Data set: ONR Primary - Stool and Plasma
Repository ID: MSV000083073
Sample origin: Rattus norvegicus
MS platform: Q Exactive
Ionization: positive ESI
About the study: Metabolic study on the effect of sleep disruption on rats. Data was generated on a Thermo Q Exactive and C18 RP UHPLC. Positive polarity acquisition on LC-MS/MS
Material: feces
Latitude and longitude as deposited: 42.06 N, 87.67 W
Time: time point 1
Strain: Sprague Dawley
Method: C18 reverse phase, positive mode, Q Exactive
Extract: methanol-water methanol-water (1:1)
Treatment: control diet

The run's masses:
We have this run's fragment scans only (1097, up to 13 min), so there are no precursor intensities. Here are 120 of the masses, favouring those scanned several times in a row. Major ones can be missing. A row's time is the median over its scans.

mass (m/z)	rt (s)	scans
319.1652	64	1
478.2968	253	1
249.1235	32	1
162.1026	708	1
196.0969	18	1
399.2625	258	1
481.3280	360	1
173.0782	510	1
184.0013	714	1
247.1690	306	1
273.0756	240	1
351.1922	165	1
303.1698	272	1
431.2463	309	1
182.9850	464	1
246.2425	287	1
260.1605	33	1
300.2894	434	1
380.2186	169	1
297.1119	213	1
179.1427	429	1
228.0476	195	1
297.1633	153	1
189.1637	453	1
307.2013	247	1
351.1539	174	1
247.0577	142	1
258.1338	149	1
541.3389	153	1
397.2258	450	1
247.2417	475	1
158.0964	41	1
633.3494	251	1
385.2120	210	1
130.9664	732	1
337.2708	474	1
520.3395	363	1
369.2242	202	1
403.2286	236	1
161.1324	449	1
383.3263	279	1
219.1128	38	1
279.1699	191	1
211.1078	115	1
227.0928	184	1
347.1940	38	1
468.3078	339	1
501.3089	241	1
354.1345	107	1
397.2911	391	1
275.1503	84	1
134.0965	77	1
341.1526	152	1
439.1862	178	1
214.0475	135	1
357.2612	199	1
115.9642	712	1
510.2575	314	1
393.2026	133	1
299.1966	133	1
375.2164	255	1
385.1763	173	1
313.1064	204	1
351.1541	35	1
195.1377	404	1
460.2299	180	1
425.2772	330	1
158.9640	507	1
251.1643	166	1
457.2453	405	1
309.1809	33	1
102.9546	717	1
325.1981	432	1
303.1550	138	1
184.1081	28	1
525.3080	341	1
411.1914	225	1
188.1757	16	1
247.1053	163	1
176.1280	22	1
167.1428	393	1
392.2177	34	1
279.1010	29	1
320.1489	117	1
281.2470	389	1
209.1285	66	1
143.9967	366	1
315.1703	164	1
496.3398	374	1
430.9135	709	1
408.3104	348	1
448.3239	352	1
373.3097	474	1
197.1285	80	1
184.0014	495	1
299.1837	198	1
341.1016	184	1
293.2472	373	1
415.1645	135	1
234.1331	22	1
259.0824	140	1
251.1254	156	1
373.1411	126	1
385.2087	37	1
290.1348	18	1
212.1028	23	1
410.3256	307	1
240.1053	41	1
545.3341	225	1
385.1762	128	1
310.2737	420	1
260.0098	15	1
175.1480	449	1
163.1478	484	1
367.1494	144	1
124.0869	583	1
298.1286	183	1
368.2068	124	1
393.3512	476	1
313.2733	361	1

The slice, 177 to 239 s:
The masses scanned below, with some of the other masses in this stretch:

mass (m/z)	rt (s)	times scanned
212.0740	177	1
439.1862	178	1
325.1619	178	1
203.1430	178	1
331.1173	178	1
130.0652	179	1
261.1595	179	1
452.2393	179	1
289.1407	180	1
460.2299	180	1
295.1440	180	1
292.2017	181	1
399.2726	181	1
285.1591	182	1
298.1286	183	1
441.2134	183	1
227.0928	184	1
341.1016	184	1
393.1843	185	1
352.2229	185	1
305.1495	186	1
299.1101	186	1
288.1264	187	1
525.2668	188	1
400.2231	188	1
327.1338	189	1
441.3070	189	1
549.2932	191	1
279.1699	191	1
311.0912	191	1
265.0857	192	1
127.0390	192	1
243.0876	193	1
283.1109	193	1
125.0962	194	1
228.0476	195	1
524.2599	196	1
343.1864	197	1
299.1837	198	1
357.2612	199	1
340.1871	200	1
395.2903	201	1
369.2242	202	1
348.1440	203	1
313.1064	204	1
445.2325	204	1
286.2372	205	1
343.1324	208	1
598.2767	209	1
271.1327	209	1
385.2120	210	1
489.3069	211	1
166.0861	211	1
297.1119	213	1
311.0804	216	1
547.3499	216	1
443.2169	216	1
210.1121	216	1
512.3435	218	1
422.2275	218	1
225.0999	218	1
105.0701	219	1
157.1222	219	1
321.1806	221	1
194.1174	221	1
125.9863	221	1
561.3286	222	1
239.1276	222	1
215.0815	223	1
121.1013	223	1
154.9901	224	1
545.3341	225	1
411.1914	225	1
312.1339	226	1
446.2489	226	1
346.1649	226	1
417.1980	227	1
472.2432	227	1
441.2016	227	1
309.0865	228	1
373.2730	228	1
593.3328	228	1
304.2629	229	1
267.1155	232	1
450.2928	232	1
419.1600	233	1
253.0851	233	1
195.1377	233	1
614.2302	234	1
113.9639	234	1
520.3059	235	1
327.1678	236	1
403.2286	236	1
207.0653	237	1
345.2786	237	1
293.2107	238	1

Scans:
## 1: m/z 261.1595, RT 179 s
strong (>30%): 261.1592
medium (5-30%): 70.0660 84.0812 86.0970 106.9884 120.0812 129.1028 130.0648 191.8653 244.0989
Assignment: The ion is C15H21N2O2+.
Candidates, with the chance of each:
fenspiride, OC1=NCC2(CCN(CCc3ccccc3)CC2)O1 as [M+H]+ 0.05
H-Leu-Phe-OH, CC(C)CC(N)C(=O)NC(Cc1ccccc1)C(=O)O as [M+H-H2O]+ 0.04
O=CNCCCCCNC(=O)C=Cc1ccccc1 as [M+H]+ (in silico) 0.03
something else 0.88
Peak formulas, by exact mass:
m/z 261.1592 C15H21N2O2+ (precursor)
m/z 130.0648 C9H8N+ loss of C6H13NO2
m/z 129.1028 C6H13N2O+ loss of C9H8O
m/z 120.0812 C8H10N+ loss of C7H11NO2
m/z 86.0970 C5H12N+ loss of C10H9NO2
m/z 84.0812 C5H10N+ loss of C10H11NO2
m/z 70.0660 C4H8N+ loss of C11H13NO2

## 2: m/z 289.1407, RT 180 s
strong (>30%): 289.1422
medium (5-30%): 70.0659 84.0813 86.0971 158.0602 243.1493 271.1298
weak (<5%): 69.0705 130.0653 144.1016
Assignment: Losses from the precursor: H2O to 271.1298. Fragments with one fitting formula: 130.0653 C9H8N+, 86.0971 C5H12N+, 84.0813 C5H10N+, 70.0659 C4H8N+, 69.0705 C5H9+.

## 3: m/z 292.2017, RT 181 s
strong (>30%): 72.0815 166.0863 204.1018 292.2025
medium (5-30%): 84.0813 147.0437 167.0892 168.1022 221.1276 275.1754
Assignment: The ion is C16H26N3O2+.
Peak formulas, by exact mass:
m/z 292.2025 C16H26N3O2+ (precursor)
m/z 275.1754 C16H23N2O2+ loss of NH3
m/z 204.1018 C12H14NO2+ loss of C4H12N2
m/z 168.1022 C9H14NO2+ loss of C7H12N2
m/z 166.0863 C9H12NO2+ loss of C7H14N2
m/z 147.0437 C9H7O2+ loss of C7H19N3
m/z 84.0813 C5H10N+
m/z 72.0815 C4H10N+

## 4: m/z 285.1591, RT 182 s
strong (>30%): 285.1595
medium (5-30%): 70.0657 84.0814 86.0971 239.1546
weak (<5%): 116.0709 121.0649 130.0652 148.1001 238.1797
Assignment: The ion is C17H21N2O2+.
Candidates for C17H20N2O2 [M+H]+, with the chance of each:
3-phenyl-2-(3-pyridin-3-ylpropylamino)propanoic acid, O=C(O)C(Cc1ccccc1)NCCCc1cccnc1 0.24
something else 0.76
Peak formulas, by exact mass:
m/z 285.1595 C17H21N2O2+ (precursor)
m/z 239.1546 C16H19N2+ loss of CH2O2
m/z 148.1001 C9H12N2+•
m/z 130.0652 C9H8N+ loss of C8H13NO2
m/z 121.0649 C8H9O+ loss of C9H12N2O
m/z 116.0709 C5H10NO2+ loss of C12H11N
m/z 86.0971 C5H12N+ loss of C12H9NO2
m/z 84.0814 C5H10N+
m/z 70.0657 C4H8N+

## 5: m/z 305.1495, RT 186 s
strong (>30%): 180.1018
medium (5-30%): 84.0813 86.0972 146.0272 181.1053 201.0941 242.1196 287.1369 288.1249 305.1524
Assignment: The ion is C16H21N2O4+. This scan alone may not settle the call.
Peak formulas, by exact mass:
m/z 305.1524 C16H21N2O4+ (precursor)
m/z 180.1018 C10H14NO2+ loss of C6H7NO2
m/z 86.0972 C5H12N+
m/z 84.0813 C5H10N+

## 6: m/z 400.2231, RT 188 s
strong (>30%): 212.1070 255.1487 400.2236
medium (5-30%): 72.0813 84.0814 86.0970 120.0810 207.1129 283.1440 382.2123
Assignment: Formula C22H29N3O4 ([M+H]+), rings plus double bonds: 10. No structure assigned.
Peak formulas, by exact mass:
m/z 400.2236 C22H30N3O4+ (precursor)
m/z 382.2123 C22H28N3O3+ loss of H2O
m/z 283.1440 C17H19N2O2+ loss of C5H11NO2
m/z 255.1487 C16H19N2O+ loss of C6H11NO3
m/z 212.1070 C14H14NO+ loss of C8H16N2O3
m/z 207.1129 C11H15N2O2+ loss of C11H15NO2
m/z 120.0810 C8H10N+
m/z 86.0970 C5H12N+
m/z 84.0814 C5H10N+
m/z 72.0813 C4H10N+

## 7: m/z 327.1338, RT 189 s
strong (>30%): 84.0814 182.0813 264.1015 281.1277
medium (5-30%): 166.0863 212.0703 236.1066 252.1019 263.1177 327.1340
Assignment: C18H19N2O4+; most likely C18H18N2O4 as [M+H]+. No structure assigned.
Candidates for C18H18N2O4 [M+H]+, with the chance of each:
NC(CCCCN1C(=O)c2cccc3cccc(c23)C1=O)C(=O)O (in silico) 0.18
something else 0.82
Peak formulas, by exact mass:
m/z 327.1340 C18H19N2O4+ (precursor)
m/z 264.1015 C17H14NO2+ loss of CH5NO2
m/z 263.1177 C17H15N2O+ loss of CH2O2 + H2O
m/z 252.1019 C16H14NO2+ loss of C2H5NO2
m/z 236.1066 C16H14NO+ loss of C2H5NO3
m/z 212.0703 C13H10NO2+ loss of C5H9NO2
m/z 182.0813 C9H12NO3+ loss of C9H7NO
m/z 166.0863 C9H12NO2+ loss of C9H7NO2
m/z 84.0814 C5H10N+

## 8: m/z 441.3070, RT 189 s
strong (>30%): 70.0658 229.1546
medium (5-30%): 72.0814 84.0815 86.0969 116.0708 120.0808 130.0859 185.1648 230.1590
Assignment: C22H41N4O5+; most likely C22H40N4O5 as [M+H]+. No structure assigned. Likely class: Polypeptides.
Peak formulas, by exact mass:
m/z 229.1546 C11H21N2O3+
m/z 185.1648 C10H21N2O+
m/z 130.0859 C6H12NO2+
m/z 120.0808 C8H10N+
m/z 116.0708 C5H10NO2+
m/z 86.0969 C5H12N+
m/z 84.0815 C5H10N+
m/z 72.0814 C4H10N+
m/z 70.0658 C4H8N+

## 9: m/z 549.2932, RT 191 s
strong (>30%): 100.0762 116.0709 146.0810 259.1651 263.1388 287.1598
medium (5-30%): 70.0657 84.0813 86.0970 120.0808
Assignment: C27H41N4O8+; most likely C27H40N4O8 as [M+H]+. No structure assigned. Likely class: Carboxylic acids and derivatives.
Peak formulas, by exact mass:
m/z 287.1598 C13H23N2O5+
m/z 263.1388 C14H19N2O3+
m/z 259.1651 C12H23N2O4+
m/z 146.0810 C6H12NO3+
m/z 120.0808 C8H10N+
m/z 116.0709 C5H10NO2+
m/z 100.0762 C5H10NO+
m/z 86.0970 C5H12N+
m/z 84.0813 C5H10N+
m/z 70.0657 C4H8N+

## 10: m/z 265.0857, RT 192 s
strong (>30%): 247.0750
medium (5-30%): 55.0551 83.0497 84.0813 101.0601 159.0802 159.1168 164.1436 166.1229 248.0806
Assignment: Losses from the precursor: H2O to 247.0750. Fragments with one fitting formula: 101.0601 C5H9O2+, 84.0813 C5H10N+, 83.0497 C5H7O+.

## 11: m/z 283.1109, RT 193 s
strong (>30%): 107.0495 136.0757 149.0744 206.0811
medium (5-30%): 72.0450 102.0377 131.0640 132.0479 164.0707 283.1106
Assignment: C13H19N2O3S+; most likely C13H18N2O3S as [M+H]+. No structure assigned.
Candidates for C13H18N2O3S [M+H]+, with the chance of each:
O=C(CCN=C(O)Cc1ccc(O)cc1)NCCS (in silico) 0.12
something else 0.88
Peak formulas, by exact mass:
m/z 283.1106 C13H19N2O3S+ (precursor)
m/z 206.0811 C11H12NO3+ loss of C2H7NS
m/z 164.0707 C9H10NO2+ loss of C4H9NOS
m/z 149.0744 C5H13N2OS+ loss of C8H6O2
m/z 136.0757 C8H10NO+ loss of C5H9NO2S
m/z 132.0479 C5H10NOS+ loss of C8H9NO2
m/z 131.0640 C5H11N2S+ loss of C8H8O3
m/z 107.0495 C7H7O+ loss of C6H12N2O2S
m/z 102.0377 C4H8NS+ loss of C9H11NO3
m/z 72.0450 C3H6NO+

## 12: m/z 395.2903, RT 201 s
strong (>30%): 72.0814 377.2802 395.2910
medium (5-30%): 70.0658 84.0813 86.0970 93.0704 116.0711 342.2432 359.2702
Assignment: C22H39N2O4+; most likely C22H38N2O4 as [M+H]+. No structure assigned.
Peak formulas, by exact mass:
m/z 395.2910 C22H39N2O4+ (precursor)
m/z 377.2802 C22H37N2O3+ loss of H2O
m/z 359.2702 C22H35N2O2+ loss of 2 H2O
m/z 342.2432 C22H32NO2+ loss of 2 H2O + NH3
m/z 116.0711 C5H10NO2+
m/z 93.0704 C7H9+
m/z 86.0970 C5H12N+
m/z 84.0813 C5H10N+
m/z 72.0814 C4H10N+
m/z 70.0658 C4H8N+

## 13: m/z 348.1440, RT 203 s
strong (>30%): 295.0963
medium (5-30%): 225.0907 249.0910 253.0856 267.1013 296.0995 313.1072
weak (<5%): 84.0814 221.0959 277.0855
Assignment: The ion is C18H22NO6+.
Peak formulas, by exact mass:
m/z 313.1072 C18H17O5+ loss of H2O + NH3
m/z 295.0963 C18H15O4+ loss of 2 H2O + NH3
m/z 267.1013 C17H15O3+
m/z 253.0856 C16H13O3+
m/z 249.0910 C17H13O2+
m/z 225.0907 C15H13O2+ loss of C3H9NO4

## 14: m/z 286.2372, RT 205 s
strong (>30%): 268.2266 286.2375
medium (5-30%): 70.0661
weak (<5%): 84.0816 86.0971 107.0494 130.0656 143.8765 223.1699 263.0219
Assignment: The ion is C16H32NO3+.
Peak formulas, by exact mass:
m/z 286.2375 C16H32NO3+ (precursor)
m/z 268.2266 C16H30NO2+ loss of H2O
m/z 223.1699 C14H23O2+
m/z 107.0494 C7H7O+
m/z 86.0971 C5H12N+
m/z 84.0816 C5H10N+
m/z 70.0661 C4H8N+

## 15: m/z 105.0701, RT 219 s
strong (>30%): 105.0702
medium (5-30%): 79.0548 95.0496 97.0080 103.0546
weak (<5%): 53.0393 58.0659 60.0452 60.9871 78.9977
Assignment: The ion is C8H9+.

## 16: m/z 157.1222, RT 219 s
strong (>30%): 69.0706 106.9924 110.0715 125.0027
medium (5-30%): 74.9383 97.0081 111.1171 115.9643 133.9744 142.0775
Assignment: Best ion formula, uncertain: C9H17O2+. Some main peaks are unassigned, so the spectrum may be mixed.

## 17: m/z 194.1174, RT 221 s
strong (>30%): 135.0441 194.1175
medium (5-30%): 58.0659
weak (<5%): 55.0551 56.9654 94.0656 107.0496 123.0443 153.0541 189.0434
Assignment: [M]+ of C11H16NO2; best candidate, uncertain: (4-carboxyphenyl)methyl-trimethylazanium, C[N+](C)(C)Cc1ccc(C(=O)O)cc1.
Candidates for C11H16NO2 [M]+, with the chance of each:
(4-carboxyphenyl)methyl-trimethylazanium, C[N+](C)(C)Cc1ccc(C(=O)O)cc1 0.55
(3-carboxyphenyl)methyl-trimethylazanium, C[N+](C)(C)Cc1cccc(C(=O)O)c1 0.06
something else 0.39
Peak formulas, by exact mass:
m/z 194.1175 C11H16NO2+ (precursor)
m/z 135.0441 C8H7O2+ loss of C3H9N
m/z 123.0443 C7H7O2+ loss of C4H9N
m/z 107.0496 C7H7O+ loss of C4H9NO
m/z 94.0656 C6H8N+ loss of C5H8O2
m/z 58.0659 C3H8N+ loss of C8H8O2
m/z 55.0551 C4H7+ loss of C7H9NO2

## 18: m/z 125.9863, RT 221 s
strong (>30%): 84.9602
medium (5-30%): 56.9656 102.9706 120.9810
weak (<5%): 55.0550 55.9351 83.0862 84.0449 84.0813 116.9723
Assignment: Probably not a sample metabolite as such: calcium adduct ion, CaC3H4NO2+.

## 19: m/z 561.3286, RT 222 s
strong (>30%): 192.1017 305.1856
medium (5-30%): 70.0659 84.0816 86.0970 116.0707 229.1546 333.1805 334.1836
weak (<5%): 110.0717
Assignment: Best ion formula, uncertain: C29H45N4O7+.
Peak formulas, by exact mass:
m/z 333.1805 C18H25N2O4+
m/z 305.1856 C17H25N2O3+
m/z 229.1546 C11H21N2O3+
m/z 192.1017 C11H14NO2+
m/z 116.0707 C5H10NO2+
m/z 110.0717 C5H8N3+
m/z 86.0970 C5H12N+
m/z 84.0816 C5H10N+
m/z 70.0659 C4H8N+

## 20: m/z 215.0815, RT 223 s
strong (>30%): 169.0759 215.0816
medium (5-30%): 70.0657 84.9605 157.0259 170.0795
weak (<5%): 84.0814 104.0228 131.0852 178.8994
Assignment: C12H11N2O2+; most likely C12H10N2O2 as [M+H]+. No structure assigned.
Candidates for C12H10N2O2 [M+H]+, with the chance of each:
4,9-dihydro-3H-pyrido[3,4-b]indole-3-carboxylic acid, O=C(O)C1Cc2c([nH]c3ccccc23)C=N1 0.48
something else 0.52
Peak formulas, by exact mass:
m/z 215.0816 C12H11N2O2+ (precursor)
m/z 169.0759 C11H9N2+ loss of CH2O2
m/z 131.0852 C10H11+ loss of C2N2O2

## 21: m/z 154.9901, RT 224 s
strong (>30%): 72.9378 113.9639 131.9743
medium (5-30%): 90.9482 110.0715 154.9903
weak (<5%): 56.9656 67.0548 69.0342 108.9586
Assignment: Likely inorganic or metal-containing ion.

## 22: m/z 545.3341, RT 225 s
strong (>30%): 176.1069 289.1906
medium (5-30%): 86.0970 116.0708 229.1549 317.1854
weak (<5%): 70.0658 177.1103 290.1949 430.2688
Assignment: C29H45N4O6+; most likely C29H44N4O6 as [M+H]+. No structure assigned.
Peak formulas, by exact mass:
m/z 317.1854 C18H25N2O3+
m/z 289.1906 C17H25N2O2+
m/z 229.1549 C11H21N2O3+
m/z 176.1069 C11H14NO+
m/z 116.0708 C5H10NO2+
m/z 86.0970 C5H12N+
m/z 70.0658 C4H8N+

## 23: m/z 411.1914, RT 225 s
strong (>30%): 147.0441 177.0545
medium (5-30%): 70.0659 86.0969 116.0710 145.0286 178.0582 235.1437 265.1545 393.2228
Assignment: [M+H]+ of C23H26N2O5, probably COc1cc(C=CC(=O)NCCCCNC(=O)C=Cc2ccc(O)cc2)ccc1O.
Candidates for C23H26N2O5 [M+H]+, with the chance of each:
COc1cc(C=CC(=O)NCCCCNC(=O)C=Cc2ccc(O)cc2)ccc1O 0.71
Coumaroyl feruloylputrescine, COc1cc(C=CC(=O)N(CCCCN)C(=O)C=Cc2ccc(O)cc2)ccc1O 0.04
something else 0.25
Peak formulas, by exact mass:
m/z 265.1545 C14H21N2O3+ loss of C9H6O2
m/z 235.1437 C13H19N2O2+ (piece *NCCCCNC(=O)C=Cc1ccc(O)cc1)
m/z 177.0545 C10H9O3+ feruloyl acylium
m/z 147.0441 C9H7O2+ coumaroyl acylium
m/z 145.0286 C9H5O2+
m/z 116.0710 C5H10NO2+
m/z 86.0969 C5H12N+
m/z 70.0659 C4H8N+

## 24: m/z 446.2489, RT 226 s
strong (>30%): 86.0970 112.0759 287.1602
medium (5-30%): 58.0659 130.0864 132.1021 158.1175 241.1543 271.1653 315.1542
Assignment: C20H36N3O8+; most likely C20H35N3O8 as [M+H]+. No structure assigned.
Peak formulas, by exact mass:
m/z 287.1602 C13H23N2O5+ loss of C7H13NO3
m/z 271.1653 C13H23N2O4+ loss of C7H13NO4
m/z 241.1543 C12H21N2O3+
m/z 158.1175 C8H16NO2+
m/z 132.1021 C6H14NO2+
m/z 130.0864 C6H12NO2+
m/z 112.0759 C6H10NO+
m/z 86.0970 C5H12N+
m/z 58.0659 C3H8N+

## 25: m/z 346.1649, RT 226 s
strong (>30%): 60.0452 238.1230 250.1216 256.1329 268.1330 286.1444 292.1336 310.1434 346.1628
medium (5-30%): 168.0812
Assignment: Losses from the precursor: 3 H2O to 292.1336, C2H4O2 to 286.1444.

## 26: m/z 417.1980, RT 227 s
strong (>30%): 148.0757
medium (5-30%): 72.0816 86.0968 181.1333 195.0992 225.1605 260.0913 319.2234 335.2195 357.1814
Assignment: Fragments with one fitting formula: 86.0968 C5H12N+.

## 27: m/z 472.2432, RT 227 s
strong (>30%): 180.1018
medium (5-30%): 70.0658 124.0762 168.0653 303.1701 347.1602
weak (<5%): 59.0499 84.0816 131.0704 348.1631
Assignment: Fragments with one fitting formula: 124.0762 C7H10NO+, 70.0658 C4H8N+.

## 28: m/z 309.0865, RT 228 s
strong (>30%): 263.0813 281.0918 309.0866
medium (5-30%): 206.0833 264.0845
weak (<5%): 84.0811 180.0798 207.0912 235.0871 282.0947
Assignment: [M+H]+ of C17H12N2O4, probably Flazin, O=C(O)c1cc2c([nH]c3ccccc32)c(-c2ccc(CO)o2)n1.
Candidates for C17H12N2O4 [M+H]+, with the chance of each:
Flazin, O=C(O)c1cc2c([nH]c3ccccc32)c(-c2ccc(CO)o2)n1 0.75
something else 0.25
Peak formulas, by exact mass:
m/z 309.0866 C17H13N2O4+ (precursor)
m/z 281.0918 C16H13N2O3+ loss of CO
m/z 263.0813 C16H11N2O2+ loss of CH2O2

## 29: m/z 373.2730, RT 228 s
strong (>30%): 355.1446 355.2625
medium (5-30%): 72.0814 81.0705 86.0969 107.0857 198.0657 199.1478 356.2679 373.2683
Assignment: Losses from the precursor: H2O to 355.2625. Fragments with one fitting formula: 107.0857 C8H11+, 86.0969 C5H12N+, 81.0705 C6H9+, 72.0814 C4H10N+.

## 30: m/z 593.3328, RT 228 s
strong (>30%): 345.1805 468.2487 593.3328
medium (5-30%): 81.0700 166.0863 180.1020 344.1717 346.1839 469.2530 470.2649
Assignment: [M+H]+ of C33H44N4O6; best candidate, uncertain: Urobilinogen, CCC1=C(C)C(Cc2[nH]c(Cc3[nH]c(CC4NC(=O)C(C)=C4CC)c(C)c3CCC(=O)O)c(CCC(=O)O)c2C)NC1=O.
Candidates for C33H44N4O6 [M+H]+, with the chance of each:
Urobilinogen, CCC1=C(C)C(Cc2[nH]c(Cc3[nH]c(CC4NC(=O)C(C)=C4CC)c(C)c3CCC(=O)O)c(CCC(=O)O)c2C)NC1=O 0.54
something else 0.46
Peak formulas, by exact mass:
m/z 593.3328 C33H45N4O6+ (precursor)
m/z 470.2649 C26H36N3O5+ loss of C7H9NO
m/z 468.2487 C26H34N3O5+ loss of C7H11NO
m/z 345.1805 C19H25N2O4+
m/z 180.1020 C10H14NO2+
m/z 166.0863 C9H12NO2+
m/z 81.0700 C6H9+

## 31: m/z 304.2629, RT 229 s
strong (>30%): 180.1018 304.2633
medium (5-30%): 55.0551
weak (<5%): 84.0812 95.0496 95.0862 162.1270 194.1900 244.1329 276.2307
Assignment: Best ion formula, uncertain: C20H34NO+. This scan alone may not settle the call.

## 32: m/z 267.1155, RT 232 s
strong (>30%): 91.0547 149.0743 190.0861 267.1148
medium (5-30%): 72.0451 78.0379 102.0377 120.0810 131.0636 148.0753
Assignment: [M+H]+ of C13H18N2O2S; best candidate, uncertain: 3-[(2-phenylacetyl)amino]-N-(2-sulfanylethyl)propanamide, O=C(CCNC(=O)Cc1ccccc1)NCCS.
Candidates for C13H18N2O2S [M+H]+, with the chance of each:
3-[(2-phenylacetyl)amino]-N-(2-sulfanylethyl)propanamide, O=C(CCNC(=O)Cc1ccccc1)NCCS 0.65
something else 0.35
Peak formulas, by exact mass:
m/z 267.1148 C13H19N2O2S+ (precursor)
m/z 190.0861 C11H12NO2+ loss of C2H7NS
m/z 149.0743 C5H13N2OS+ loss of C8H6O
m/z 148.0753 C9H10NO+ loss of C4H9NOS
m/z 131.0636 C5H11N2S+ loss of C8H8O2
m/z 120.0810 C8H10N+ loss of C5H9NO2S
m/z 102.0377 C4H8NS+ loss of C9H11NO2
m/z 91.0547 C7H7+ loss of C6H12N2O2S
m/z 78.0379 C2H8NS+ loss of C11H11NO2
m/z 72.0451 C3H6NO+ loss of C10H13NOS

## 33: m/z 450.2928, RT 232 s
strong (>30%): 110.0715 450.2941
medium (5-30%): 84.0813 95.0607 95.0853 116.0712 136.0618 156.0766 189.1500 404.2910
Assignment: Fragments with one fitting formula: 156.0766 C6H10N3O2+, 136.0618 C5H6N5+, 116.0712 C5H10NO2+, 110.0715 C5H8N3+, 95.0853 C7H11+, 95.0607 C5H7N2+, 84.0813 C5H10N+.

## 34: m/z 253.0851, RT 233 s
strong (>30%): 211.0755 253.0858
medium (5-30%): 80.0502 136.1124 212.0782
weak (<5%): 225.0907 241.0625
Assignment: C16H13O3+; most likely C16H12O3 as [M+H]+. No structure assigned.
Peak formulas, by exact mass:
m/z 253.0858 C16H13O3+ (precursor)
m/z 225.0907 C15H13O2+ loss of CO
m/z 211.0755 C14H11O2+ loss of C2H2O

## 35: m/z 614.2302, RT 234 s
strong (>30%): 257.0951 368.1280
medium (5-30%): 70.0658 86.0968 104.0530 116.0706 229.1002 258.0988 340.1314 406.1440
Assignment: Fragments with one fitting formula: 116.0706 C5H10NO2+, 86.0968 C5H12N+, 70.0658 C4H8N+.

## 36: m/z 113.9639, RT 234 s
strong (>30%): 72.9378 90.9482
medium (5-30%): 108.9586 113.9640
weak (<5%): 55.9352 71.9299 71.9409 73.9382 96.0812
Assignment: Probably not a sample metabolite as such: iron adduct ion, FeC2H4NO+.

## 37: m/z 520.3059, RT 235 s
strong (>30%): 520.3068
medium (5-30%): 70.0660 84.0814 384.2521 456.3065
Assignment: Best ion formula, uncertain: C27H47NNaO5S+. This scan alone may not settle the call.
Peak formulas, by exact mass:
m/z 520.3068 C27H47NNaO5S+ (precursor)
m/z 384.2521 C22H35NNaO3+ loss of C5H12O2S
m/z 84.0814 C5H10N+
m/z 70.0660 C4H8N+

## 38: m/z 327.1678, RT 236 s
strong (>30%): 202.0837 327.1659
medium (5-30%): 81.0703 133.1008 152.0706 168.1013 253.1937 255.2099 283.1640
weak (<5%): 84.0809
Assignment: Fragments with one fitting formula: 152.0706 C8H10NO2+, 133.1008 C10H13+, 84.0809 C5H10N+, 81.0703 C6H9+.

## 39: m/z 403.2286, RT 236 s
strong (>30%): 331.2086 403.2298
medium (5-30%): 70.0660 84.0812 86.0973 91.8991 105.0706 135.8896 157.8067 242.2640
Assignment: Fragments with one fitting formula: 105.0706 C8H9+, 84.0812 C5H10N+.

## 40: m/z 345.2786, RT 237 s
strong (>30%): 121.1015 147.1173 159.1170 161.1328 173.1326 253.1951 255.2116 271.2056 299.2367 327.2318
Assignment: The ion is C23H37O2+. Likely class: Steroids and steroid derivatives. This scan alone may not settle the call.
Candidates for C23H36O2 [M+H]+, with the chance of each:
CC(=O)C(C)C1CCC2C3CC=C4CC(O)CCC4(C)C3CCC12C 0.17
something else 0.83
Peak formulas, by exact mass:
m/z 299.2367 C21H31O+ loss of C2H6O
m/z 271.2056 C19H27O+ loss of C4H10O
m/z 255.2116 C19H27+ loss of C4H10O2
m/z 173.1326 C13H17+ loss of C10H20O2
m/z 161.1328 C12H17+ loss of C11H20O2
m/z 159.1170 C12H15+ loss of C11H22O2
m/z 147.1173 C11H15+ loss of C12H22O2
m/z 121.1015 C9H13+

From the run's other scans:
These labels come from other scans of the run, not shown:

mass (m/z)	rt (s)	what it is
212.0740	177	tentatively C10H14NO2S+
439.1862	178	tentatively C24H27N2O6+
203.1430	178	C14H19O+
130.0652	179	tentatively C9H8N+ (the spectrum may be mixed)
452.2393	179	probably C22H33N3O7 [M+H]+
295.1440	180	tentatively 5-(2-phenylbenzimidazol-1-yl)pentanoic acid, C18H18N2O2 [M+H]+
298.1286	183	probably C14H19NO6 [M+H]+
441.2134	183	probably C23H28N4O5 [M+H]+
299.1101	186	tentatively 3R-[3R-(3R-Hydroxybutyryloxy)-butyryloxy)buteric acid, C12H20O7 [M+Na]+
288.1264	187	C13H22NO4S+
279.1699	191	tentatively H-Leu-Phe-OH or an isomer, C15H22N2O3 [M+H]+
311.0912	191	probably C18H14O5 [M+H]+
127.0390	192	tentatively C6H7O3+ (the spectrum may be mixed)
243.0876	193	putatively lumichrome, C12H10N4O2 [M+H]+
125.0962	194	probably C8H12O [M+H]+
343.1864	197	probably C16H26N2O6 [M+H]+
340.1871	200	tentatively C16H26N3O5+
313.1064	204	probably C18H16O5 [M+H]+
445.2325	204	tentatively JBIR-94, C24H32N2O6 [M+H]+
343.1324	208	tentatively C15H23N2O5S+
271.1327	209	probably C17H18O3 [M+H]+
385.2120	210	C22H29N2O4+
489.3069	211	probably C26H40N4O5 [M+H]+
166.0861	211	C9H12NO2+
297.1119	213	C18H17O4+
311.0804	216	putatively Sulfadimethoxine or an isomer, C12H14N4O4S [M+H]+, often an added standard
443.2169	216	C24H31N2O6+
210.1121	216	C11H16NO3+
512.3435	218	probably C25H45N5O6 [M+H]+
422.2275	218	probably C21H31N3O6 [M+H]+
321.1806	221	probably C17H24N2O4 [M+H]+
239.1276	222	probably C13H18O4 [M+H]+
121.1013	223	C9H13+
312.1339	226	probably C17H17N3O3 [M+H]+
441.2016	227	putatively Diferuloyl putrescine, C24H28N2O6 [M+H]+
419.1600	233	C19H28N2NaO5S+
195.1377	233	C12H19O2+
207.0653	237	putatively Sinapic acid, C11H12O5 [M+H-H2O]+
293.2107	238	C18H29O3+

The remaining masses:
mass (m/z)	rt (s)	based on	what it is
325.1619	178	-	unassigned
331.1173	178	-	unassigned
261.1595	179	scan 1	C15H21N2O2+
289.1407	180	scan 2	unassigned
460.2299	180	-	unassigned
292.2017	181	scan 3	C16H26N3O2+
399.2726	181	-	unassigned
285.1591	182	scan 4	C17H21N2O2+
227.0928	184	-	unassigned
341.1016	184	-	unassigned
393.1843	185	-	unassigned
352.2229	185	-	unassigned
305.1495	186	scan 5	probably C16H21N2O4+
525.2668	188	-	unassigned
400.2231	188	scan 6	probably C22H29N3O4 [M+H]+
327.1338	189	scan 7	probably C18H18N2O4 [M+H]+
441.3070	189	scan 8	probably C22H40N4O5 [M+H]+
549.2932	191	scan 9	probably C27H40N4O8 [M+H]+
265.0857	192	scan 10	unassigned
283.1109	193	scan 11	probably C13H18N2O3S [M+H]+
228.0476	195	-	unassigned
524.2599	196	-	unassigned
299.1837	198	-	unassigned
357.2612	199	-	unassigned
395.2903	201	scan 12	probably C22H38N2O4 [M+H]+
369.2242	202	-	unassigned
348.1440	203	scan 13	C18H22NO6+
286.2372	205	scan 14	C16H32NO3+
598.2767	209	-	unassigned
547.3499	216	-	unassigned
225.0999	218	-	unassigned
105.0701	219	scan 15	probably C8H9+
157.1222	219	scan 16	tentatively C9H17O2+ (the spectrum may be mixed)
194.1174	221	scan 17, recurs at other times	tentatively (4-carboxyphenyl)methyl-trimethylazanium, C11H16NO2 [M]+, usually a lab contaminant (perhaps background, or a peak's tail)
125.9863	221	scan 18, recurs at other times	probably a calcium adduct ion (perhaps background, or a peak's tail)
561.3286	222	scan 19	tentatively C29H45N4O7+
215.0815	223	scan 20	probably C12H10N2O2 [M+H]+
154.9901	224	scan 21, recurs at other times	probably an inorganic or metal-containing ion (perhaps background, or a peak's tail)
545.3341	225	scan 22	probably C29H44N4O6 [M+H]+
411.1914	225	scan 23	likely COc1cc(C=CC(=O)NCCCCNC(=O)C=Cc2ccc(O)cc2)ccc1O, C23H26N2O5 [M+H]+
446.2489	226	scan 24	probably C20H35N3O8 [M+H]+
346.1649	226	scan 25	unassigned
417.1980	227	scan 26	unassigned
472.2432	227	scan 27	unassigned
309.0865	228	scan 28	likely Flazin, C17H12N2O4 [M+H]+
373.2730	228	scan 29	unassigned
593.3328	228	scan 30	tentatively Urobilinogen, C33H44N4O6 [M+H]+
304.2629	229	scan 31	tentatively C20H34NO+
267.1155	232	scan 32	tentatively 3-[(2-phenylacetyl)amino]-N-(2-sulfanylethyl)propanamide, C13H18N2O2S [M+H]+
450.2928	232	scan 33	unassigned
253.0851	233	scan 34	probably C16H12O3 [M+H]+
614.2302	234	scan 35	unassigned
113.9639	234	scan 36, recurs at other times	probably an iron adduct ion (perhaps background, or a peak's tail)
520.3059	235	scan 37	tentatively C27H47NNaO5S+
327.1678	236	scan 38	unassigned
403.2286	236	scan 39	unassigned
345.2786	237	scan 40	probably C23H37O2+